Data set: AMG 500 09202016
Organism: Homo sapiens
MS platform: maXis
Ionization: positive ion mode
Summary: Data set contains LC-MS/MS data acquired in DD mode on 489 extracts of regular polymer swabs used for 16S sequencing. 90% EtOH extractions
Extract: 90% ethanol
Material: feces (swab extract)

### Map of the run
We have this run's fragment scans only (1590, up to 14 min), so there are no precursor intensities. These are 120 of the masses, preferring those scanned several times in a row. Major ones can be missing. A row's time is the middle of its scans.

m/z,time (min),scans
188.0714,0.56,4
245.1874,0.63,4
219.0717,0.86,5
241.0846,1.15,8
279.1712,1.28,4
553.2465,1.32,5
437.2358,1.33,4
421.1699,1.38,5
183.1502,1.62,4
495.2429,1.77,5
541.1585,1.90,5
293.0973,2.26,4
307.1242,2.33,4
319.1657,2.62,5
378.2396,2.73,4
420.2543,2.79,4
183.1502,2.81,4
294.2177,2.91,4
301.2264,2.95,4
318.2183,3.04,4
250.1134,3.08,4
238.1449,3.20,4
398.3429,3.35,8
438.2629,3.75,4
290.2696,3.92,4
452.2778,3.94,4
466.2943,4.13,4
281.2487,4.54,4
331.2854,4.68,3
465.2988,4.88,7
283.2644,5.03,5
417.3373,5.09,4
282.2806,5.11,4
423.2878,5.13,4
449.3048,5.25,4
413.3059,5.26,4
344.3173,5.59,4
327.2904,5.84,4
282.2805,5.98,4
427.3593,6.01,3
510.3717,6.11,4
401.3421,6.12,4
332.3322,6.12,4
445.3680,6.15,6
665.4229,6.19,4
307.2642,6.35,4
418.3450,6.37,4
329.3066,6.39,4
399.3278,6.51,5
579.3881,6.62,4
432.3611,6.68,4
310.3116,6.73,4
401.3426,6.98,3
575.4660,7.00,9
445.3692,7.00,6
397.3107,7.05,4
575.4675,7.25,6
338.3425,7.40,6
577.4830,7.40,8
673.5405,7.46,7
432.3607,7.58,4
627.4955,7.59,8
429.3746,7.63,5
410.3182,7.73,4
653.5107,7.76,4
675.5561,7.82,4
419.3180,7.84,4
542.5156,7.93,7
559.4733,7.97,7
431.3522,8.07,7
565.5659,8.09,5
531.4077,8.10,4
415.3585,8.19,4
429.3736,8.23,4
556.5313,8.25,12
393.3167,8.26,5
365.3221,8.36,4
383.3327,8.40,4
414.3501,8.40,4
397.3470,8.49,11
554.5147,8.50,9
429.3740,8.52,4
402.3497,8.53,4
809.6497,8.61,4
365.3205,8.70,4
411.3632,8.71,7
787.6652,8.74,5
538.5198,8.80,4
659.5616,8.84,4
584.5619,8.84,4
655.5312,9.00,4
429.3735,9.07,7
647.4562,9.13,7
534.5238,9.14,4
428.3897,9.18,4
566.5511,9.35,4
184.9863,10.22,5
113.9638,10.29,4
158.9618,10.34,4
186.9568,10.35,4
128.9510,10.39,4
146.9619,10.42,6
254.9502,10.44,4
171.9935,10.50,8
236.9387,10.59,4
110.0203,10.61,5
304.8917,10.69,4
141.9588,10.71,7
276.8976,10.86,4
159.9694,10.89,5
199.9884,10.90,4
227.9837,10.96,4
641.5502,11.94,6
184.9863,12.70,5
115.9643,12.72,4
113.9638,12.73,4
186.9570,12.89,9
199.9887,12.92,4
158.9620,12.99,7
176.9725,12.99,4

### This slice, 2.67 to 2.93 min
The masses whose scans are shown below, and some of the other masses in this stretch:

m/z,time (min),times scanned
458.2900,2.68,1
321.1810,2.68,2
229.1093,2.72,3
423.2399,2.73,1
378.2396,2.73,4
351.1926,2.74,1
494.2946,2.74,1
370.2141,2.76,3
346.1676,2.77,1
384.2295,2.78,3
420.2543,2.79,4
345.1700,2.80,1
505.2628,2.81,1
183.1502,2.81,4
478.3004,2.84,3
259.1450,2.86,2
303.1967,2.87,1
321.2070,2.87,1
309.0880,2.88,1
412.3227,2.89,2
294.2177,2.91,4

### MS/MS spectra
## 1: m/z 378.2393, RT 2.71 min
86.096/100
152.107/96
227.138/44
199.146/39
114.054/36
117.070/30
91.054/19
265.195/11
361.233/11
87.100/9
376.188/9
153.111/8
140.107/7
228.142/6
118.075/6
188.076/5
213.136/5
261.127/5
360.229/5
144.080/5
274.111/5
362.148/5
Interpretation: Peaks explained: 227.138 C11H19N2O3+, 199.146 C10H19N2O2+, 152.107 C9H14NO+, 117.070 C9H9+, 114.054 C5H8NO2+, 86.096 C5H12N+. Likely formula C20H31N3O4 ([M+H]+, ion C20H32N3O4+). Class: Carboxylic acids and derivatives.

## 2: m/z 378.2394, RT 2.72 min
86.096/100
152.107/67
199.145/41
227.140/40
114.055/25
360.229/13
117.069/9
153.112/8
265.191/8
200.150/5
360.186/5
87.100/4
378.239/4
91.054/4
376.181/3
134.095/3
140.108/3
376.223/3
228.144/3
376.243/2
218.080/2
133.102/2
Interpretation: Fragments: 152.107 C9H14NO+, 86.096 C5H12N+. Likely formula C20H31N3O4 ([M+H]+, ion C20H32N3O4+). Class: Carboxylic acids and derivatives.

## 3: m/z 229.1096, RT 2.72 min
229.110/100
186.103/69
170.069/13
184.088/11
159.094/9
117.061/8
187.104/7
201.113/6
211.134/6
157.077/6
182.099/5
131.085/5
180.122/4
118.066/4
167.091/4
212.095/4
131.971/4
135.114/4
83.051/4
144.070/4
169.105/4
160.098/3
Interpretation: Mass differences fit HNCO to 186.103, CH3NO to 184.088. Ion formula probably C12H13N4O+. The call may need more than this one scan.

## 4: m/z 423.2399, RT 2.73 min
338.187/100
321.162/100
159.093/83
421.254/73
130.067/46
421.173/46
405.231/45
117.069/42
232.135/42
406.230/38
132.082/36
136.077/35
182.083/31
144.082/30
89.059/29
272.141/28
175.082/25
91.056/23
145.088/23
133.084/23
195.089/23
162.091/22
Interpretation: Mass differences fit H2O to 405.231. Small ions: 144.082 C10H10N+, 136.077 C8H10NO+. Commonly read as 136.077 (tyrosine immonium), though other structures fit. Formula: undetermined. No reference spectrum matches.

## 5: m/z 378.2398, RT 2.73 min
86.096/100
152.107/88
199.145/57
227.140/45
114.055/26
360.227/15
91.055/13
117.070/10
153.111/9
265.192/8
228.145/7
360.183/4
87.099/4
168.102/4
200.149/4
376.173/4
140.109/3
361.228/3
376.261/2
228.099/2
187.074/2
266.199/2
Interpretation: Peaks explained: 227.140 C11H19N2O3+, 199.145 C10H19N2O2+, 152.107 C9H14NO+, 86.096 C5H12N+. Likely formula C20H31N3O4 ([M+H]+, ion C20H32N3O4+). Class: Carboxylic acids and derivatives.

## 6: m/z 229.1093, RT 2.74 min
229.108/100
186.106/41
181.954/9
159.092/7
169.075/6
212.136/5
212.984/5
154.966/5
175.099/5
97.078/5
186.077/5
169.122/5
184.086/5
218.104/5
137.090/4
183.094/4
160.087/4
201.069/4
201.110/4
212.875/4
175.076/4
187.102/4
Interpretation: Ion formula probably C12H13N4O+. The call may need more than this one scan.

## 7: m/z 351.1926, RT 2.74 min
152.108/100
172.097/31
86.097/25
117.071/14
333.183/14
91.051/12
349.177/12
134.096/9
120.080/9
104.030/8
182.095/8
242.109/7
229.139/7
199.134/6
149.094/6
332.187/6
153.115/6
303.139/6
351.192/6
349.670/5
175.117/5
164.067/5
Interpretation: Mass differences fit H2O to 333.183. Fragment formulas: 172.097 C8H14NO3+, 152.108 C9H14NO+. Ion formula probably C18H27N2O5+.

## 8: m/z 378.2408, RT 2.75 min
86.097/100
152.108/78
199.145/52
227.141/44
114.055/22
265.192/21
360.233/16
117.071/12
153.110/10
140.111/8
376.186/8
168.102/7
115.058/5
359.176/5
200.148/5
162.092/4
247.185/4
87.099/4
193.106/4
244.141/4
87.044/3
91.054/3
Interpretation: Fragment formulas: 152.108 C9H14NO+, 86.097 C5H12N+. Likely formula C20H31N3O4 ([M+H]+, ion C20H32N3O4+). Class: Carboxylic acids and derivatives.

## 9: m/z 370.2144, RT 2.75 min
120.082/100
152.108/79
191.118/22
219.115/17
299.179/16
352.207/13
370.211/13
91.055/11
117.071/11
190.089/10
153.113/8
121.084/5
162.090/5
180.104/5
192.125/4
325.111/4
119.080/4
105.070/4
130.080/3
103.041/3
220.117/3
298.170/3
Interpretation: Assigned product ions: 191.118 C11H15N2O+, 152.108 C9H14NO+, 120.082 C8H10N+. Likely formula C21H27N3O3 ([M+H]+, ion C21H28N3O3+).

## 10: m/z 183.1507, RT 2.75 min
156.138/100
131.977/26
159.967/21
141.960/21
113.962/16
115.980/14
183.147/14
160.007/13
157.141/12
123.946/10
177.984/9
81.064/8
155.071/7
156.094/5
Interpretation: Ion formula probably C10H19N2O+. This scan alone may not settle the call. Much of the strong signal is not assigned to this ion.

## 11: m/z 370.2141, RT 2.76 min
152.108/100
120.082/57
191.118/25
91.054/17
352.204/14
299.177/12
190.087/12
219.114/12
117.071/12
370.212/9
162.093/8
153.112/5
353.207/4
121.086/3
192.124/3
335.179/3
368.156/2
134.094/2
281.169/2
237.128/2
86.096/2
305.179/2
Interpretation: Fragments: 191.118 C11H15N2O+, 152.108 C9H14NO+, 120.082 C8H10N+, 91.054 C7H7+. Likely formula C21H27N3O3 ([M+H]+, ion C21H28N3O3+).

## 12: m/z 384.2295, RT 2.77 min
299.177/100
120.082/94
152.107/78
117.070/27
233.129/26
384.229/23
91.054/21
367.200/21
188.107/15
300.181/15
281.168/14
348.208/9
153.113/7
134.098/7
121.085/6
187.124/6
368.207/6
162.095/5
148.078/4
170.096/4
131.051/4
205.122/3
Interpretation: Fragment formulas: 299.177 C18H23N2O2+, 233.129 C13H17N2O2+, 152.107 C9H14NO+, 120.082 C8H10N+, 117.070 C9H9+, 91.054 C7H7+. Likely formula C22H29N3O3 ([M+H]+, ion C22H30N3O3+). Class: Carboxylic acids and derivatives.
Ranked candidates for C22H29N3O3 [M+H]+:
- NCCCC(=O)NC(Cc1ccccc1)C(=O)NC(CO)Cc1ccccc1 (in silico) (13%)
- none of these (87%)

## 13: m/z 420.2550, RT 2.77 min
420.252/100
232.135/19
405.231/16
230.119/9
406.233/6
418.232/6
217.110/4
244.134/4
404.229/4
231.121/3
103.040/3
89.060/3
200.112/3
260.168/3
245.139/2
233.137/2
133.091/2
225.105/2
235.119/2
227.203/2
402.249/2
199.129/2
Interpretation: Fragments: 244.134 C15H18NO2+, 232.135 C14H18NO2+, 230.119 C14H16NO2+. Ion formula probably C27H34NO3+.

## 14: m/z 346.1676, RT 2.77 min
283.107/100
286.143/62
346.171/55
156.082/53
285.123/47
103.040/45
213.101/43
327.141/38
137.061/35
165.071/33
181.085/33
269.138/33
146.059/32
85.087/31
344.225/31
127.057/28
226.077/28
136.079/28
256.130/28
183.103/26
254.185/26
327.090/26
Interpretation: Small ions: 156.082 C11H10N+, 103.040 C4H7O3+. Formula: undetermined. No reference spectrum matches.

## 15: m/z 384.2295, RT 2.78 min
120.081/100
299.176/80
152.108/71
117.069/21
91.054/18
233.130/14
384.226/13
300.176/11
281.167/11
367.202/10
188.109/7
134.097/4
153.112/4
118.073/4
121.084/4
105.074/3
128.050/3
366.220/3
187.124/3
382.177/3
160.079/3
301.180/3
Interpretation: Assigned ions: 299.176 C18H23N2O2+, 152.108 C9H14NO+, 120.081 C8H10N+, 117.069 C9H9+. Likely formula C22H29N3O3 ([M+H]+, ion C22H30N3O3+). Class: Carboxylic acids and derivatives.
Ranked candidates for C22H29N3O3 [M+H]+:
- NCCCC(=O)NC(Cc1ccccc1)C(=O)NC(CO)Cc1ccccc1 (in silico) (13%)
- none of these (87%)

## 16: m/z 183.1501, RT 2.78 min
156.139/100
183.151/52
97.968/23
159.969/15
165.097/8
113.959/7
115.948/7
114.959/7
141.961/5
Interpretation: Mass differences fit HCN to 156.139. Likely formula C10H18N2O ([M+H]+, ion C10H19N2O+). This scan alone may not settle the call.

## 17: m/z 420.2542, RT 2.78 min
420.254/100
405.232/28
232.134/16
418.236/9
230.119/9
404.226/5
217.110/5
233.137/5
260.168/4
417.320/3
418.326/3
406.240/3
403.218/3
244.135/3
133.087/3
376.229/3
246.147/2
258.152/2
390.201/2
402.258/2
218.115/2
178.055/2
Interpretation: Small ions: 133.087 C6H13O3+. Formula: undetermined. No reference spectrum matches.

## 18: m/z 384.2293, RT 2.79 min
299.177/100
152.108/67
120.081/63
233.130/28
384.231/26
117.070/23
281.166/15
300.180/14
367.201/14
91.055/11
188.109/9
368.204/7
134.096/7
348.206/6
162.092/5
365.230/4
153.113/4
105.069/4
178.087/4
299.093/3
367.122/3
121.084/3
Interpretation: Fragments: 299.177 C18H23N2O2+, 152.108 C9H14NO+. Likely formula C22H29N3O3 ([M+H]+, ion C22H30N3O3+). Class: Carboxylic acids and derivatives.
Ranked candidates for C22H29N3O3 [M+H]+:
- NCCCC(=O)NC(Cc1ccccc1)C(=O)NC(CO)Cc1ccccc1 (in silico) (13%)
- none of these (87%)

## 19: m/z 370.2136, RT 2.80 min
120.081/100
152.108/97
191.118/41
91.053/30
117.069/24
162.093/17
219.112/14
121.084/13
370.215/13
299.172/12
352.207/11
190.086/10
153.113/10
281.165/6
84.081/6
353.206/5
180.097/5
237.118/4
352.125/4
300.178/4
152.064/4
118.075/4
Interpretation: Small ions: 152.108 C9H14NO+, 120.081 C8H10N+, 84.081 C5H10N+. Commonly read as 120.081 (phenylalanine immonium), though other structures fit. Formula: undetermined. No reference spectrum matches.

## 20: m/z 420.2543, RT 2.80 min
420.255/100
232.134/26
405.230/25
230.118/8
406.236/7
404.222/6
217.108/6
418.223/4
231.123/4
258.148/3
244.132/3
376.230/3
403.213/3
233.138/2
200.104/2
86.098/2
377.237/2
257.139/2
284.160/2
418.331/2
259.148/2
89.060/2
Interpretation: Small ions: 89.060 C4H9O2+. Formula: undetermined. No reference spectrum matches.

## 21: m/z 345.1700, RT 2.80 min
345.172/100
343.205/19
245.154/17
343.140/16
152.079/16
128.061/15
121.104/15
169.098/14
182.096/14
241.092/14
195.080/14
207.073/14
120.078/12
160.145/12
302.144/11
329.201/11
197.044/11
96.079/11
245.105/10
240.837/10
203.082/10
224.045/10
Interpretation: Fragment formulas: 245.154 C16H21O2+, 197.044 C9H9O5+, 195.080 C14H11O+. Ion formula probably C20H25O5+.

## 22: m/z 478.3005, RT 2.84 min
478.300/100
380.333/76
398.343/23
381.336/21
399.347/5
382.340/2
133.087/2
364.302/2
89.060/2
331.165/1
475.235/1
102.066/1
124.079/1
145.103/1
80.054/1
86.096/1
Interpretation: Mass differences fit SO3 to 398.343. Fragments: 398.343 C27H44NO+, 380.333 C27H42N+. Ion formula probably C27H44NO4S+. Class: Steroids and steroid derivatives.

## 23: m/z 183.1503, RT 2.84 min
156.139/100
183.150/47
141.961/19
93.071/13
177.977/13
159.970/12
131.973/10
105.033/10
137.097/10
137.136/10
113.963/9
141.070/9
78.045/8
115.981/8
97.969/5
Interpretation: Peaks explained: 156.139 C9H18NO+, 137.097 C9H13O+, 93.071 C7H9+. Likely formula C10H18N2O ([M+H]+, ion C10H19N2O+).

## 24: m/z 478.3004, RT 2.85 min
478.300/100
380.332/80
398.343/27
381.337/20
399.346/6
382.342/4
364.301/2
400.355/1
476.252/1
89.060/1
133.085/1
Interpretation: Mass differences fit SO3 to 398.343. Assigned product ions: 398.343 C27H44NO+, 380.332 C27H42N+. Ion formula probably C27H44NO4S+. Class: Steroids and steroid derivatives.

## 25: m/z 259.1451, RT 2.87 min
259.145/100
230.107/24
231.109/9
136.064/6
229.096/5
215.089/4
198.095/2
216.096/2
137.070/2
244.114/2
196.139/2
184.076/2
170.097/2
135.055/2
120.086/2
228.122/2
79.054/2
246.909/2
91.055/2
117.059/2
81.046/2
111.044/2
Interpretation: Fragment formulas: 184.076 C12H10NO+, 170.097 C12H12N+, 135.055 C7H7N2O+, 91.055 C7H7+, 81.046 C4H5N2+, 79.054 C6H7+. Likely formula C15H18N2O2 ([M+H]+, ion C15H19N2O2+).

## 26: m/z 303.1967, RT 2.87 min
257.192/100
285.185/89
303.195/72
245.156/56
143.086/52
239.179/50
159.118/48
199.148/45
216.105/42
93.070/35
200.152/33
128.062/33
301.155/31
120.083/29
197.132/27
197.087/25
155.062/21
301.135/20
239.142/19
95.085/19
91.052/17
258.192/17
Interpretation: Peaks explained: 285.185 C19H25O2+, 257.192 C18H25O+. Composition C19H27O3+; not identified further.

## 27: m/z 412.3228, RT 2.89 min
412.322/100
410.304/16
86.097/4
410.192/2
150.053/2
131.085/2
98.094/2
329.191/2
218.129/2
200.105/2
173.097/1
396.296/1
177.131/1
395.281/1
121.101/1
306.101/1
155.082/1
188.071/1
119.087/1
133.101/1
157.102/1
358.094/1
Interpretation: Assigned product ions: 188.071 C11H10NO2+, 173.097 C12H13O+, 121.101 C9H13+, 86.097 C5H12N+. Composition C27H42NO2+; not identified further.

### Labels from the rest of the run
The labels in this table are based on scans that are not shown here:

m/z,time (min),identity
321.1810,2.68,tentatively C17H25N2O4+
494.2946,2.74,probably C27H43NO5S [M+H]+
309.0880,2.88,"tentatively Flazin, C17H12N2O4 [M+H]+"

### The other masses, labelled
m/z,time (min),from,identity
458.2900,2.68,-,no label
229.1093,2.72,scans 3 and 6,tentatively C12H13N4O+
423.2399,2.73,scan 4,no label
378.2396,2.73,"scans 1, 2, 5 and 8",probably C20H31N3O4 [M+H]+
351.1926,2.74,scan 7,tentatively C18H27N2O5+
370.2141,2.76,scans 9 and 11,probably C21H27N3O3 [M+H]+
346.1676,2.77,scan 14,no label
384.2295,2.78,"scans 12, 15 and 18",probably C22H29N3O3 [M+H]+
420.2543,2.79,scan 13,tentatively C27H34NO3+
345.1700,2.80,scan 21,tentatively C20H25O5+
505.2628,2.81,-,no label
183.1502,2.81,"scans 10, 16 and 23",probably C10H18N2O [M+H]+
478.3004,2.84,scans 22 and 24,tentatively C27H44NO4S+
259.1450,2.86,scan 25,probably C15H18N2O2 [M+H]+
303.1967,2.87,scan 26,C19H27O3+
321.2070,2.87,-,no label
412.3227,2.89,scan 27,probably C27H42NO2+
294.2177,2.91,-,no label